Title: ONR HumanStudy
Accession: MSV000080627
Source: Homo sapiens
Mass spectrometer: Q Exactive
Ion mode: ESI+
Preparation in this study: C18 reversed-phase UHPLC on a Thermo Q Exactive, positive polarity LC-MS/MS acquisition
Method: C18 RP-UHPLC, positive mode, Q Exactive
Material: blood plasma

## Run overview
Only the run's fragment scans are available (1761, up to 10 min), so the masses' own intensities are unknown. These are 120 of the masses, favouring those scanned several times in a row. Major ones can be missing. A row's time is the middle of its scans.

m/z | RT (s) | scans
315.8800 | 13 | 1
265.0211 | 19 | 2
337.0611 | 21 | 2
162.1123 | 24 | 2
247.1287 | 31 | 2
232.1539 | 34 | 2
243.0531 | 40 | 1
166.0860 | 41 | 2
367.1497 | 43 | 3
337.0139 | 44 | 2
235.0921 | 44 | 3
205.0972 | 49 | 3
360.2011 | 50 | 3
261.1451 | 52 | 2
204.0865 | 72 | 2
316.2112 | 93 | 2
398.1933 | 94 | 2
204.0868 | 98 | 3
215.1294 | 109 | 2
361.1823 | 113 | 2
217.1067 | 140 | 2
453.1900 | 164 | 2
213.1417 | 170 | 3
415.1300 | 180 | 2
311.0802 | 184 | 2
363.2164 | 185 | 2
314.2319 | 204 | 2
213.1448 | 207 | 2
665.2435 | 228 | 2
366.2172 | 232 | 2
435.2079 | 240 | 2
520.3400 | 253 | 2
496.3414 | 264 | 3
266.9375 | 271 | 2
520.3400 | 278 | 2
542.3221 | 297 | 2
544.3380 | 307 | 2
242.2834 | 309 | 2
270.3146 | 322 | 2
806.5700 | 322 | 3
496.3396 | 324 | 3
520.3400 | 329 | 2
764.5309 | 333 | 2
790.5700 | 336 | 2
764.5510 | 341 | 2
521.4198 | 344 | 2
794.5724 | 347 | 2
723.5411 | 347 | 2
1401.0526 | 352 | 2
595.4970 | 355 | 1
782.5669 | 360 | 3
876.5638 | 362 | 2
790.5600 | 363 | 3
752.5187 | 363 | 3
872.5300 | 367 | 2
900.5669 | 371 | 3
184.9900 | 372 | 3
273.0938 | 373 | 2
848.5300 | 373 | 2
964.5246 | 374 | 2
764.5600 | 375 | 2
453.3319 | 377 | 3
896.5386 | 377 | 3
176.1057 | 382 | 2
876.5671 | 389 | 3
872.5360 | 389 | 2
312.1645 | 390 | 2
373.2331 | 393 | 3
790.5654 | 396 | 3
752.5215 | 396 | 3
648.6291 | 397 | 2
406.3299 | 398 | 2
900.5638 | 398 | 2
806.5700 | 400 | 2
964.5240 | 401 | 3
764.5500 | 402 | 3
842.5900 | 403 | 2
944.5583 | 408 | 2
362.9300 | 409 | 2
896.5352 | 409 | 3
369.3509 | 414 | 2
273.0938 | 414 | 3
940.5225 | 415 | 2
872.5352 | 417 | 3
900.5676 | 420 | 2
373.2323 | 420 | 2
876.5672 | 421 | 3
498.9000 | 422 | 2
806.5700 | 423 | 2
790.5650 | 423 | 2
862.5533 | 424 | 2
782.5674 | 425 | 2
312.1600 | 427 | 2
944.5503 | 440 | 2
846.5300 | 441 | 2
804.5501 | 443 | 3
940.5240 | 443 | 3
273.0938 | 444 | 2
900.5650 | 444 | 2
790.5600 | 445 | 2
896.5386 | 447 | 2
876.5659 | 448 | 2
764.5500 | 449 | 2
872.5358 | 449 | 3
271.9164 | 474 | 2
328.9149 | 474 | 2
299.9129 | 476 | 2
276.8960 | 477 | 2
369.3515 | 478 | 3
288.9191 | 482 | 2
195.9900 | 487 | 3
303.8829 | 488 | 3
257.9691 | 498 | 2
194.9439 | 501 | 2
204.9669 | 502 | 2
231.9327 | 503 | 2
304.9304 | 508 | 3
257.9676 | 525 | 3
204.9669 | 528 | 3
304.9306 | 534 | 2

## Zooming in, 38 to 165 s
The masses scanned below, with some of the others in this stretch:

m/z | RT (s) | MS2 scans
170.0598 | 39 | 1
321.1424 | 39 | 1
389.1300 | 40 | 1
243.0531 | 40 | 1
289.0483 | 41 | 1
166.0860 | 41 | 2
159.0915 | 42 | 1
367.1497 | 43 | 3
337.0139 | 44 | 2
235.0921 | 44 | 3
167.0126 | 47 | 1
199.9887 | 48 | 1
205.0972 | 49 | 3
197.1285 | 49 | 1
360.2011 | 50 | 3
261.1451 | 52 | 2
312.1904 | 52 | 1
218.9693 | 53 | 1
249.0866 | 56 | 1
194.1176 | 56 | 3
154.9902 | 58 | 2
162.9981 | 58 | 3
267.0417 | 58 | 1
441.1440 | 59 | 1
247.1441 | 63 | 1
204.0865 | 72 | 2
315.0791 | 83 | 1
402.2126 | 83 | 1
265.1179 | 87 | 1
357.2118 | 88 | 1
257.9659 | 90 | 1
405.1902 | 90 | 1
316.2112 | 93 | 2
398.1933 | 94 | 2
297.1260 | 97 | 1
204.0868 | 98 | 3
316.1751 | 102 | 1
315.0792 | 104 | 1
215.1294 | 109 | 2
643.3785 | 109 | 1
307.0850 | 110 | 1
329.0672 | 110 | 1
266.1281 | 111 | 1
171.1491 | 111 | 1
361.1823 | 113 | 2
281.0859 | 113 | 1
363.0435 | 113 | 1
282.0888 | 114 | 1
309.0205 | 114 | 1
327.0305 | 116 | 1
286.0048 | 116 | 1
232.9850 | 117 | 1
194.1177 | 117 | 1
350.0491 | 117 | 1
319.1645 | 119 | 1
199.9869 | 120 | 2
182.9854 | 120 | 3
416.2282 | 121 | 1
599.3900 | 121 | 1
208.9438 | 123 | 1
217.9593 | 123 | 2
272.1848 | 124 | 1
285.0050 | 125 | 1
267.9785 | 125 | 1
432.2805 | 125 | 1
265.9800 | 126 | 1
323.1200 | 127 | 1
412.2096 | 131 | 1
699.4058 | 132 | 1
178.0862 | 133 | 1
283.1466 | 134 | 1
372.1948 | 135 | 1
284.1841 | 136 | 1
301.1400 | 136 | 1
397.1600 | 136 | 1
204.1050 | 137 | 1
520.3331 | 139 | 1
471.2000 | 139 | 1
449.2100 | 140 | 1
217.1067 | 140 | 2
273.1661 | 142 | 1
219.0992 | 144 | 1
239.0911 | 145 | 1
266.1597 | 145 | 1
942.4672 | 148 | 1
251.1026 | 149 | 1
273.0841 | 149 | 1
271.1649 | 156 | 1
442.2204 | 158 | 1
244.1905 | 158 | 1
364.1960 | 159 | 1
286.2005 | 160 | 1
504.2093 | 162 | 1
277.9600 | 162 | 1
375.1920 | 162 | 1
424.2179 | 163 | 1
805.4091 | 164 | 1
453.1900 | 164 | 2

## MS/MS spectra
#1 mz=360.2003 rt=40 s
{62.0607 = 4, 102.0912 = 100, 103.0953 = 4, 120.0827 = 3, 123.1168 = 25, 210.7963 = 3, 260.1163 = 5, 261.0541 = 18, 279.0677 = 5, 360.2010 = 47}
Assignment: C17H30NO7+; most likely C17H29NO7 as [M+H]+. No structure assigned.
Chance of each structure for C17H29NO7 [M+H]+: CC1(C)CC(OC(=O)CC(CC(=O)O)C(=O)O)CC(C)(C)N1CCO (in silico) 13% | none of these 87%
Assigned peaks: 102.0912 C5H12NO+ | 123.1168 C9H15+ | 360.2010 precursor

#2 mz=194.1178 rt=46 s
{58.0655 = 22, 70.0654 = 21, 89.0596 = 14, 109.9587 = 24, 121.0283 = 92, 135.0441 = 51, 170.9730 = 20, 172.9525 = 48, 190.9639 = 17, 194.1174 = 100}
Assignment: Tentative composition C11H16NO2+. Possibly formed in the source.
Assigned peaks: 58.0655 C3H8N+ | 70.0654 C4H8N+ | 121.0283 C7H5O2+ (C4H11N lost) | 135.0441 C8H7O2+ (C3H9N lost) | 194.1174 precursor

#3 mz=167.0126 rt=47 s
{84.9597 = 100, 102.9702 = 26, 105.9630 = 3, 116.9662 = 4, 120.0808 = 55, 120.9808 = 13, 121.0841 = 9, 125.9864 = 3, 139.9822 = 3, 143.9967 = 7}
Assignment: Likely calcium adduct ion: CaC5H7N2O2+.

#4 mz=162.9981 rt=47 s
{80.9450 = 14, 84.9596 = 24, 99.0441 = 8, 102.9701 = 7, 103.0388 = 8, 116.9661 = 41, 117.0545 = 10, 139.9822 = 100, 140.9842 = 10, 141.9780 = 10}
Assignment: Reads as inorganic or metal-containing ion. A better scan would help confirm this.

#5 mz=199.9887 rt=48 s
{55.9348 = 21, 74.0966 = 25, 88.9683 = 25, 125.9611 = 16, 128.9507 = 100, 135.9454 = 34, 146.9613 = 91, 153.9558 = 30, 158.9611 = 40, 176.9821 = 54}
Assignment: Reads as inorganic or metal-containing ion.

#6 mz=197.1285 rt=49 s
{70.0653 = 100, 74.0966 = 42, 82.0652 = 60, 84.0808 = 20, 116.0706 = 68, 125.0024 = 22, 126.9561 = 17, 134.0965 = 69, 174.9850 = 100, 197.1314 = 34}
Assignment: C10H17N2O2+; most likely C10H16N2O2 as [M+H]+. No structure assigned. Class: Carboxylic acids and derivatives. A better scan would help confirm this.
Assigned peaks: 70.0653 C4H8N+ | 74.0966 C4H12N+ | 82.0652 C5H8N+ | 84.0808 C5H10N+ | 116.0706 C5H10NO2+ (C5H7N lost) | 134.0965 C9H12N+ (CH5NO2 lost)

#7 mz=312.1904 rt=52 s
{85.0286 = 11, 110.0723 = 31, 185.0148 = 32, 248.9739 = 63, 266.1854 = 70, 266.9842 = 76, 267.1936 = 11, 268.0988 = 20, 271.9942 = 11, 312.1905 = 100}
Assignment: Tentative composition C15H26N3O4+. This spectrum alone may not be enough to confirm it.

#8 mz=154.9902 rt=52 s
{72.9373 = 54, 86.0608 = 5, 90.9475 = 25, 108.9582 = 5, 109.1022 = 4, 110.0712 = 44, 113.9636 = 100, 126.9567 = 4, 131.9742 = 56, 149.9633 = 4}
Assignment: Reads as inorganic or metal-containing ion.

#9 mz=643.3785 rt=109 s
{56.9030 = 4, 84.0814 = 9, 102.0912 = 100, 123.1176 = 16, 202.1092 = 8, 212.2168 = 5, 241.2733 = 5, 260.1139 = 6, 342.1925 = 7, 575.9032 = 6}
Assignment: Low-mass fragments fit 123.1176 C9H15+, 84.0814 C5H10N+.

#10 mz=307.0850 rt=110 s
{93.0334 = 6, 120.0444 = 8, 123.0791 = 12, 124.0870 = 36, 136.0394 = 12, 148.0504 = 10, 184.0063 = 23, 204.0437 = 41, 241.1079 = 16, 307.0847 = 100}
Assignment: Likely Cc1cc(C)nc(NS(=O)(=O)c2ccc(NC=O)cc2)n1 (C13H14N4O3S, [M+H]+). Class: Benzene and substituted derivatives.
Chance of each structure for C13H14N4O3S [M+H]+: Cc1cc(C)nc(NS(=O)(=O)c2ccc(NC=O)cc2)n1 73% | none of these 27%
Assigned peaks: 93.0334 C6H5O+ | 120.0444 C7H6NO+ (piece *c1ccc(NC=O)cc1) | 123.0791 C6H9N3+• | 124.0870 C6H10N3+ (piece *Nc1nc(C)cc(C)n1) | 136.0394 C7H6NO2+ | 148.0504 C7H6N3O+ | 184.0063 C7H6NO3S+ (piece *S(=O)(=O)c1ccc(NC=O)cc1) | 204.0437 C6H10N3O3S+ | 241.1079 C13H13N4O+ (H2O2S lost) | 307.0847 precursor

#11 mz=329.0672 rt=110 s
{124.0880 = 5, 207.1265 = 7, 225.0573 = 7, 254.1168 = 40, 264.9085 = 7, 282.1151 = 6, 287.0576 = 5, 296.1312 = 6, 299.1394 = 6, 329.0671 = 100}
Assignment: Appears at about the same time as scan 10, and the two masses fit one molecule, C13H14N4O3S, as [M+H]+ there and [M+Na]+ here. That would make the ion C13H14N4NaO3S+.

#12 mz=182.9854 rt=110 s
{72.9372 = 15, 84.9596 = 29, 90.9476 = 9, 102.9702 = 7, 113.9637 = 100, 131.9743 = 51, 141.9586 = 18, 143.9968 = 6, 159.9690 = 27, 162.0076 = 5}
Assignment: Reads as inorganic or metal-containing ion.

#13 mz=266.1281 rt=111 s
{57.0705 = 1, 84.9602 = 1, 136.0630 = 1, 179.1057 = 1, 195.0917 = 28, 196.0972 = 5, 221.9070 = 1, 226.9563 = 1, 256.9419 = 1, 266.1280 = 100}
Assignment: C16H16N3O+; most likely C16H15N3O as [M+H]+. No structure assigned.
Assigned peaks: 195.0917 C13H11N2+ (C3H5NO lost) | 266.1280 precursor

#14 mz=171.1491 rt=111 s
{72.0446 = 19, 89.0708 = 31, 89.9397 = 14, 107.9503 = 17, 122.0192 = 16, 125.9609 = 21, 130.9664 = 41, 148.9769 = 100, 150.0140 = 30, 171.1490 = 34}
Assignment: Tentative composition C9H19N2O+. Some main peaks are unassigned, so the spectrum may be mixed.

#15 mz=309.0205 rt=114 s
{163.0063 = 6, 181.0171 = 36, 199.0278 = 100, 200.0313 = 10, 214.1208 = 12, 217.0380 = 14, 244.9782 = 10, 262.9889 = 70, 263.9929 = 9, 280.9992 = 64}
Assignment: Likely calcium adduct ion: CaC11H13N2O4S+.

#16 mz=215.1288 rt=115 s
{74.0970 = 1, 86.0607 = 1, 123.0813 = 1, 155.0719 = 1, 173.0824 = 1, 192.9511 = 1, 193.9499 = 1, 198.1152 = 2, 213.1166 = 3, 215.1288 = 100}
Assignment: Losses from the precursor: C3H6 to 173.0824. Low-mass fragments fit 123.0813 C8H11O+, 74.0970 C4H12N+.

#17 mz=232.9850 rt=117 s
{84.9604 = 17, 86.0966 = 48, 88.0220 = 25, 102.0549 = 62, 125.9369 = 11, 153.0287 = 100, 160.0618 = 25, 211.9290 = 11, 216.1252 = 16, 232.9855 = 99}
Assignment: Losses from the precursor: SO3 to 153.0287. Low-mass fragments fit 153.0287 C6H5N2O3+.

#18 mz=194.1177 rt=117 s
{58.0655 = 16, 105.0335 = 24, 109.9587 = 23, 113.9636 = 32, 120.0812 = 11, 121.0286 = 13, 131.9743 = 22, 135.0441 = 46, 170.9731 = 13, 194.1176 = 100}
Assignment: C11H16NO2+; most likely C11H15NO2 as [M+H]+. No structure assigned.

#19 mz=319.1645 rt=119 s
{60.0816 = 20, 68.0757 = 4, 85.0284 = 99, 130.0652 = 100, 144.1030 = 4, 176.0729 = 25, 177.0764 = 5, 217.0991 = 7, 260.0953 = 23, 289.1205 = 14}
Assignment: Low-mass fragments fit 130.0652 C9H8N+, 85.0284 C4H5O2+, 60.0816 C3H10N+. Often a marker: 130.0652 (indole methylene), 85.0284 (the acylcarnitine marker); isomers are possible.

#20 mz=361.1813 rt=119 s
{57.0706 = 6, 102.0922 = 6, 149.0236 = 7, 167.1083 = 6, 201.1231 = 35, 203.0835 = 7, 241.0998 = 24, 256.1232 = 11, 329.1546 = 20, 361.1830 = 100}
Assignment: Losses from the precursor: CH4O to 329.1546. Low-mass fragments fit 102.0922 C5H12NO+, 57.0706 C4H9+.

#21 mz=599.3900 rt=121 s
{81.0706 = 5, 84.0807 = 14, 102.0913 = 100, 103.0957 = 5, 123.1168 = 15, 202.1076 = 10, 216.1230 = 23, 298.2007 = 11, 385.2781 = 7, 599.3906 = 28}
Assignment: Low-mass fragments fit 123.1168 C9H15+, 84.0807 C5H10N+.

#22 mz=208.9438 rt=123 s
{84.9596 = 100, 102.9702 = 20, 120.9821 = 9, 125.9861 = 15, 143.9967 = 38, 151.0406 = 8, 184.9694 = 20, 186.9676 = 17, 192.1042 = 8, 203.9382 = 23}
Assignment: Reads as inorganic or metal-containing ion.

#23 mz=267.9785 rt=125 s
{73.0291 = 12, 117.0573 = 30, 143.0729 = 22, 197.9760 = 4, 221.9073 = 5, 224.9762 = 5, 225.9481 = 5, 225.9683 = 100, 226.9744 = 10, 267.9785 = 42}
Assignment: Losses from the precursor: C2H2O to 225.9683. Low-mass fragments fit 73.0291 C3H5O2+.

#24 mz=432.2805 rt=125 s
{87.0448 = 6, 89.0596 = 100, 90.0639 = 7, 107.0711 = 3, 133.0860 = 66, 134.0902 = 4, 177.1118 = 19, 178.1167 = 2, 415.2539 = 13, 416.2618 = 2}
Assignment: Likely Nonaethylene glycol, OCCOCCOCCOCCOCCOCCOCCOCCOCCO (C18H38O10, [M+NH4]+). Class: Organooxygen compounds.
Chance of each structure for C18H38O10 [M+NH4]+: Nonaethylene glycol, OCCOCCOCCOCCOCCOCCOCCOCCOCCO 87% | none of these 13%
Assigned peaks: 87.0448 C4H7O2+ | 89.0596 C4H9O2+ (piece *CCOCCO) | 133.0860 C6H13O3+ (piece *CCOCCOCCO) | 177.1118 C8H17O4+ (piece *CCOCCOCCOCCO) | 415.2539 C18H39O10+ (NH3 lost)

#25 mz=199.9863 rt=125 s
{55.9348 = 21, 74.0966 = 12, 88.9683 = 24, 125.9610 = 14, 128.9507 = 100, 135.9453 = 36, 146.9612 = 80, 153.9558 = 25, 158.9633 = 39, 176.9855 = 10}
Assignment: Reads as inorganic or metal-containing ion.

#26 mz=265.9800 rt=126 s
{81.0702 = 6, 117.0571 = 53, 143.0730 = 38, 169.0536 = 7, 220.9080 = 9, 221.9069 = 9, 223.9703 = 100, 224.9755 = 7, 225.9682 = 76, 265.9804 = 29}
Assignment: Tentative composition C11H9BrNO2+.
Assigned peaks: 117.0571 C8H7N+• | 143.0730 C10H9N+• | 223.9703 C9H7BrNO+ (C2H2O lost) | 265.9804 precursor

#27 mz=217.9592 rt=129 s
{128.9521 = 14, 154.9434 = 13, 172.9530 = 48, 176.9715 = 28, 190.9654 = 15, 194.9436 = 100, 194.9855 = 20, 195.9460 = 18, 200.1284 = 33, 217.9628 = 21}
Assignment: Reads as inorganic or metal-containing ion.

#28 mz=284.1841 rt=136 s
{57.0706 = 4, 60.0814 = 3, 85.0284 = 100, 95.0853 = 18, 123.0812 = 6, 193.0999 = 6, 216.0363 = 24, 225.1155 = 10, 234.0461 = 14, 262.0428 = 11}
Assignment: The ion is C15H26NO4+. Class: Fatty Acyls.
Assigned peaks: 85.0284 C4H5O2+ | 95.0853 C7H11+ | 123.0812 C8H11O+

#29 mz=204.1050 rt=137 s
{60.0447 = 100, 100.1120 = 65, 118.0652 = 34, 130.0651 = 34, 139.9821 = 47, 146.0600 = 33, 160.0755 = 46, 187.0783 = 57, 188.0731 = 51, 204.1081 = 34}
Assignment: C9H18NO2S+; most likely C9H17NO2S as [M+H]+. No structure assigned. Class: Carboxylic acids and derivatives.
Chance of each structure for C9H17NO2S [M+H]+: 2-pentyl-1,3-thiazolidine-4-carboxylic acid, CCCCCC1NC(C(=O)O)CS1 47% | 2-pentan-2-yl-1,3-thiazolidine-4-carboxylic acid, CCCC(C)C1NC(C(=O)O)CS1 8% | none of these 45%
Assigned peaks: 60.0447 C2H6NO+ | 100.1120 C6H14N+ | 118.0652 C8H8N+ | 187.0783 C9H15O2S+ (NH3 lost) | 188.0731 C8H14NO2S+ (CH4 lost)

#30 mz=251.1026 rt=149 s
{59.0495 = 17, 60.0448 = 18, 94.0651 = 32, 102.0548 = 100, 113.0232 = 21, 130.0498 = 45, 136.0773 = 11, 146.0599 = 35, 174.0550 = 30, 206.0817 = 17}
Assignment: Tentatively methyl 4-(2-aminophenyl)-2-formamido-4-oxobutanoate, COC(=O)C(CC(=O)c1ccccc1N)NC=O or a related isomer (C12H14N2O4, [M+H]+). Class: Carboxylic acids and derivatives.
Chance of each structure for C12H14N2O4 [M+H]+: methyl 4-(2-aminophenyl)-2-formamido-4-oxobutanoate, COC(=O)C(CC(=O)c1ccccc1N)NC=O 34% | none of these 66%
Assigned peaks: 59.0495 C3H7O+ | 60.0448 C2H6NO+ | 94.0651 C6H8N+ | 102.0548 C4H8NO2+ | 113.0232 C5H5O3+ | 130.0498 C5H8NO3+ | 146.0599 C9H8NO+ | 174.0550 C10H8NO2+ (C2H7NO2 lost) | 206.0817 C11H12NO3+ (CH3NO lost)

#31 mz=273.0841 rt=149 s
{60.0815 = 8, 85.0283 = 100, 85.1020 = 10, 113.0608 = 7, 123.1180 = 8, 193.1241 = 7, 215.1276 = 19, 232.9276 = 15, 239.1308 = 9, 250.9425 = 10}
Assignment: Appears at about the same time as scan 30, and the two masses fit one molecule, C12H14N2O4, as [M+H]+ there and [M+Na]+ here. The ion is then C12H14N2NaO4+.
Assigned peaks: 60.0815 C3H10N+ | 85.0283 C4H5O2+

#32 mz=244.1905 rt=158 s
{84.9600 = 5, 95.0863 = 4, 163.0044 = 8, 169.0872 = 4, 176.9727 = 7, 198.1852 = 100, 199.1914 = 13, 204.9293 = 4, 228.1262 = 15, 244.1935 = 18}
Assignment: C13H26NO3+; most likely C13H25NO3 as [M+H]+. No structure assigned. Class: Carboxylic acids and derivatives.
Assigned peaks: 95.0863 C7H11+ | 198.1852 C12H24NO+ (CH2O2 lost) | 244.1935 precursor

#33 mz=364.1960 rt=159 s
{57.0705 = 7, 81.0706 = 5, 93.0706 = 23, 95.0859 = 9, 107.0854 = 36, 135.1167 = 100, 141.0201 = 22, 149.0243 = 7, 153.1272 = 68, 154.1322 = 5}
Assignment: The ion is C16H30NO8+. Class: Organooxygen compounds.
Assigned peaks: 57.0705 C4H9+ | 81.0706 C6H9+ | 93.0706 C7H9+ | 95.0859 C7H11+ | 107.0854 C8H11+ | 135.1167 C10H15+ | 153.1272 C10H17O+

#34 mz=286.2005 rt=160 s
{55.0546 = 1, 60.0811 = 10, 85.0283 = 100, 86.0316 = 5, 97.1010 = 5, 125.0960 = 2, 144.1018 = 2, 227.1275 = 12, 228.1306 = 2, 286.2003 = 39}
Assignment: The ion is C15H28NO4+. Class: Fatty Acyls.
Assigned peaks: 60.0811 C3H10N+ | 85.0283 C4H5O2+ | 97.1010 C7H13+ | 227.1275 C12H19O4+ (C3H9N lost) | 286.2003 precursor

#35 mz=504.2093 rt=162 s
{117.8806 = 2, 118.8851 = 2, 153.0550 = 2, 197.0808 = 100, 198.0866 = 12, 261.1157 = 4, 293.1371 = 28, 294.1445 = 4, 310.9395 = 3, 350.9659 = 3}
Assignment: C22H34NO12+; most likely C22H30O12 as [M+NH4]+. No structure assigned.
Assigned peaks: 197.0808 C10H13O4+ | 293.1371 C16H21O5+

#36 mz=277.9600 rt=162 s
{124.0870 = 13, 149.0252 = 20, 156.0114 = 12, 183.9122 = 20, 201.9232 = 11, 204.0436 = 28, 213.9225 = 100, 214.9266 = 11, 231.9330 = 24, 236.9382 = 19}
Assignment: Reads as inorganic or metal-containing ion.

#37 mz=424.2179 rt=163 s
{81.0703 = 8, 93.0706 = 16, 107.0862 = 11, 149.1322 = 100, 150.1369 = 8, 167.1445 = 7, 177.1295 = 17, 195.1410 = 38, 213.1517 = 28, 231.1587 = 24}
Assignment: The ion is C18H34NO10+.
Assigned peaks: 81.0703 C6H9+ | 93.0706 C7H9+ | 107.0862 C8H11+ | 149.1322 C11H17+ | 213.1517 C15H19N+• | 231.1587 C12H23O4+

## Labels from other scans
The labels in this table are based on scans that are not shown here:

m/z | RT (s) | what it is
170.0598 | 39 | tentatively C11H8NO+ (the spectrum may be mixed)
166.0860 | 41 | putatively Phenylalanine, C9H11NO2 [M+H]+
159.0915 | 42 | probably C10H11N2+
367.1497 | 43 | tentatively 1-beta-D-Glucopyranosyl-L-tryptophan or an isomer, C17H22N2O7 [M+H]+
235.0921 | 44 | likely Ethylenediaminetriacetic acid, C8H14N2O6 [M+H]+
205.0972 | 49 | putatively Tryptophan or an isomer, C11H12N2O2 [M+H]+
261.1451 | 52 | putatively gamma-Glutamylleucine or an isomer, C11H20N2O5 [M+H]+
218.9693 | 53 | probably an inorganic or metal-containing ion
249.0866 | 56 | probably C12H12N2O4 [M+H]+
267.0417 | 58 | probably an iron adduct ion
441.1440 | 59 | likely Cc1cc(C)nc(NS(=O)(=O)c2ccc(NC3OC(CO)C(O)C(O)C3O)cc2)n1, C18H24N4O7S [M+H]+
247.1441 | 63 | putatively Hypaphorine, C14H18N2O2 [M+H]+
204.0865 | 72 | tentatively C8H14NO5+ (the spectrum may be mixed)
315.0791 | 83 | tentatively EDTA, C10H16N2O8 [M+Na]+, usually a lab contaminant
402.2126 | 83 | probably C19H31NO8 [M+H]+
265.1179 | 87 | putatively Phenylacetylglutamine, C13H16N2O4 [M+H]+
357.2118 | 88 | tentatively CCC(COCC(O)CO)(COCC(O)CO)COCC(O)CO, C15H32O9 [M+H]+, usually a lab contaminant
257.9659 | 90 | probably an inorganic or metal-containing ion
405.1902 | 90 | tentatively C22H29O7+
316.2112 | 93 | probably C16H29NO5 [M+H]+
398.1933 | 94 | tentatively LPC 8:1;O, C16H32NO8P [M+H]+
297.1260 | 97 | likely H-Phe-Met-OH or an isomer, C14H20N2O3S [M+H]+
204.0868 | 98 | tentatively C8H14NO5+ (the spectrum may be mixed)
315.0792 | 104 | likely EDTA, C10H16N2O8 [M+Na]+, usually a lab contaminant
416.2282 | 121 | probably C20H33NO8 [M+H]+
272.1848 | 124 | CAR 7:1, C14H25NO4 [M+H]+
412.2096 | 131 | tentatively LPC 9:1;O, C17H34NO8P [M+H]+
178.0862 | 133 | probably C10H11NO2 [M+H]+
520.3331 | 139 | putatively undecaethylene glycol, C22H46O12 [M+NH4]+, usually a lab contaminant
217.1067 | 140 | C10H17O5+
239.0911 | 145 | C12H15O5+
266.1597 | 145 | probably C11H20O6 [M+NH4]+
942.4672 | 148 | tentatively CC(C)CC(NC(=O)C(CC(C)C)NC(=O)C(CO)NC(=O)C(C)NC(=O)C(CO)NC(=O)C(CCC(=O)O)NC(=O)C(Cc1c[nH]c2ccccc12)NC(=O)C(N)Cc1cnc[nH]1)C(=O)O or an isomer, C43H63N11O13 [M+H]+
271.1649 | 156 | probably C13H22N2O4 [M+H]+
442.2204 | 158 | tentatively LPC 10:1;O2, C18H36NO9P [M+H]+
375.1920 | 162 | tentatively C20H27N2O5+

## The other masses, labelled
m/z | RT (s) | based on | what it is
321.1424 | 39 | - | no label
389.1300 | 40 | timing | probably [M+Na]+ of the molecule that gives 367.1497 (tentatively 1-beta-D-Glucopyranosyl-L-tryptophan or an isomer)
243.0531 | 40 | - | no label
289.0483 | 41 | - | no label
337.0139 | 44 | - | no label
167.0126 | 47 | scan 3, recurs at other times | probably a calcium adduct ion (perhaps background, or a peak's tail)
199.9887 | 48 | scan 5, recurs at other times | probably an inorganic or metal-containing ion (perhaps background, or a peak's tail)
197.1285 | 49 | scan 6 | probably C10H16N2O2 [M+H]+
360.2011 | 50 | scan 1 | probably C17H29NO7 [M+H]+
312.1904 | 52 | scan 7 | tentatively C15H26N3O4+
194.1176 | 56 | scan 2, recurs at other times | tentatively C11H16NO2+ (perhaps background, or a peak's tail)
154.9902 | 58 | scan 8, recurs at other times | probably an inorganic or metal-containing ion (perhaps background, or a peak's tail)
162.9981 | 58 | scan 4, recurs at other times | probably an inorganic or metal-containing ion (perhaps background, or a peak's tail)
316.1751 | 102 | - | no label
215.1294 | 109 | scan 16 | no label
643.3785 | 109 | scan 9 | no label
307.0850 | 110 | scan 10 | likely Cc1cc(C)nc(NS(=O)(=O)c2ccc(NC=O)cc2)n1, C13H14N4O3S [M+H]+
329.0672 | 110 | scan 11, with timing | probably [M+Na]+ of the molecule that gives 307.0850 (likely Cc1cc(C)nc(NS(=O)(=O)c2ccc(NC=O)cc2)n1)
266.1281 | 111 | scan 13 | probably C16H15N3O [M+H]+
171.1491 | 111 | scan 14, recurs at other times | tentatively C9H19N2O+ (the spectrum may be mixed) (perhaps background, or a peak's tail)
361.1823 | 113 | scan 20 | no label
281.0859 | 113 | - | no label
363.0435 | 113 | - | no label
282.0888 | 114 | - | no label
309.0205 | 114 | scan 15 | probably a calcium adduct ion
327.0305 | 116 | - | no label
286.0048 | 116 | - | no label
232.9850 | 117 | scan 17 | no label
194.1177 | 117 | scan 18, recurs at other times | probably C11H15NO2 [M+H]+ (perhaps background, or a peak's tail)
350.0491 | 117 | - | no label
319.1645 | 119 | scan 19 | no label
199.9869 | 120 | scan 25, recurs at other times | probably an inorganic or metal-containing ion (perhaps background, or a peak's tail)
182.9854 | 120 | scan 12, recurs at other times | probably an inorganic or metal-containing ion (perhaps background, or a peak's tail)
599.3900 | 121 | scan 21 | no label
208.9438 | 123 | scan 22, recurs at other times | probably an inorganic or metal-containing ion (perhaps background, or a peak's tail)
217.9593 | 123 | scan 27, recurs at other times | probably an inorganic or metal-containing ion (perhaps background, or a peak's tail)
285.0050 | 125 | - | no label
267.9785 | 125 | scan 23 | no label
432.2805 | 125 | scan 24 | likely Nonaethylene glycol, C18H38O10 [M+NH4]+, usually a lab contaminant
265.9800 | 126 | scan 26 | tentatively C11H9BrNO2+
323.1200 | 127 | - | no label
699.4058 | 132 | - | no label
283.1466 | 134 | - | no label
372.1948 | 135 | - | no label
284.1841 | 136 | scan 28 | C15H26NO4+
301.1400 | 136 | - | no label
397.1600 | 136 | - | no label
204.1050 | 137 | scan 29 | probably C9H17NO2S [M+H]+
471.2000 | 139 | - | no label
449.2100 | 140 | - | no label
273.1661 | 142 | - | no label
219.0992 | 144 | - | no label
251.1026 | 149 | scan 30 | tentatively methyl 4-(2-aminophenyl)-2-formamido-4-oxobutanoate or an isomer, C12H14N2O4 [M+H]+
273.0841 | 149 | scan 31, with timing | probably [M+Na]+ of the molecule that gives 251.1026 (C12H14N2O4)
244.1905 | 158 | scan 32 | probably C13H25NO3 [M+H]+
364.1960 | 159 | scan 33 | C16H30NO8+
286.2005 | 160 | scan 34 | C15H28NO4+
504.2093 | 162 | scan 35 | probably C22H30O12 [M+NH4]+
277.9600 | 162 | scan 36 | probably an inorganic or metal-containing ion
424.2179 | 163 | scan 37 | C18H34NO10+
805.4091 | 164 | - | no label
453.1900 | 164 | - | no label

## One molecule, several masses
- At 43 s, 2 masses probably come from one molecule, tentatively 1-beta-D-Glucopyranosyl-L-tryptophan or an isomer (C17H22N2O7): 367.1497 [M+H]+ and 389.1300 [M+Na]+.
- At 110 s, 2 masses probably come from one molecule, likely Cc1cc(C)nc(NS(=O)(=O)c2ccc(NC=O)cc2)n1 (C13H14N4O3S): 307.0850 [M+H]+ and 329.0672 [M+Na]+.
- At 149 s, 2 masses probably come from one molecule, tentatively methyl 4-(2-aminophenyl)-2-formamido-4-oxobutanoate or an isomer (C12H14N2O4): 251.1026 [M+H]+ and 273.0841 [M+Na]+.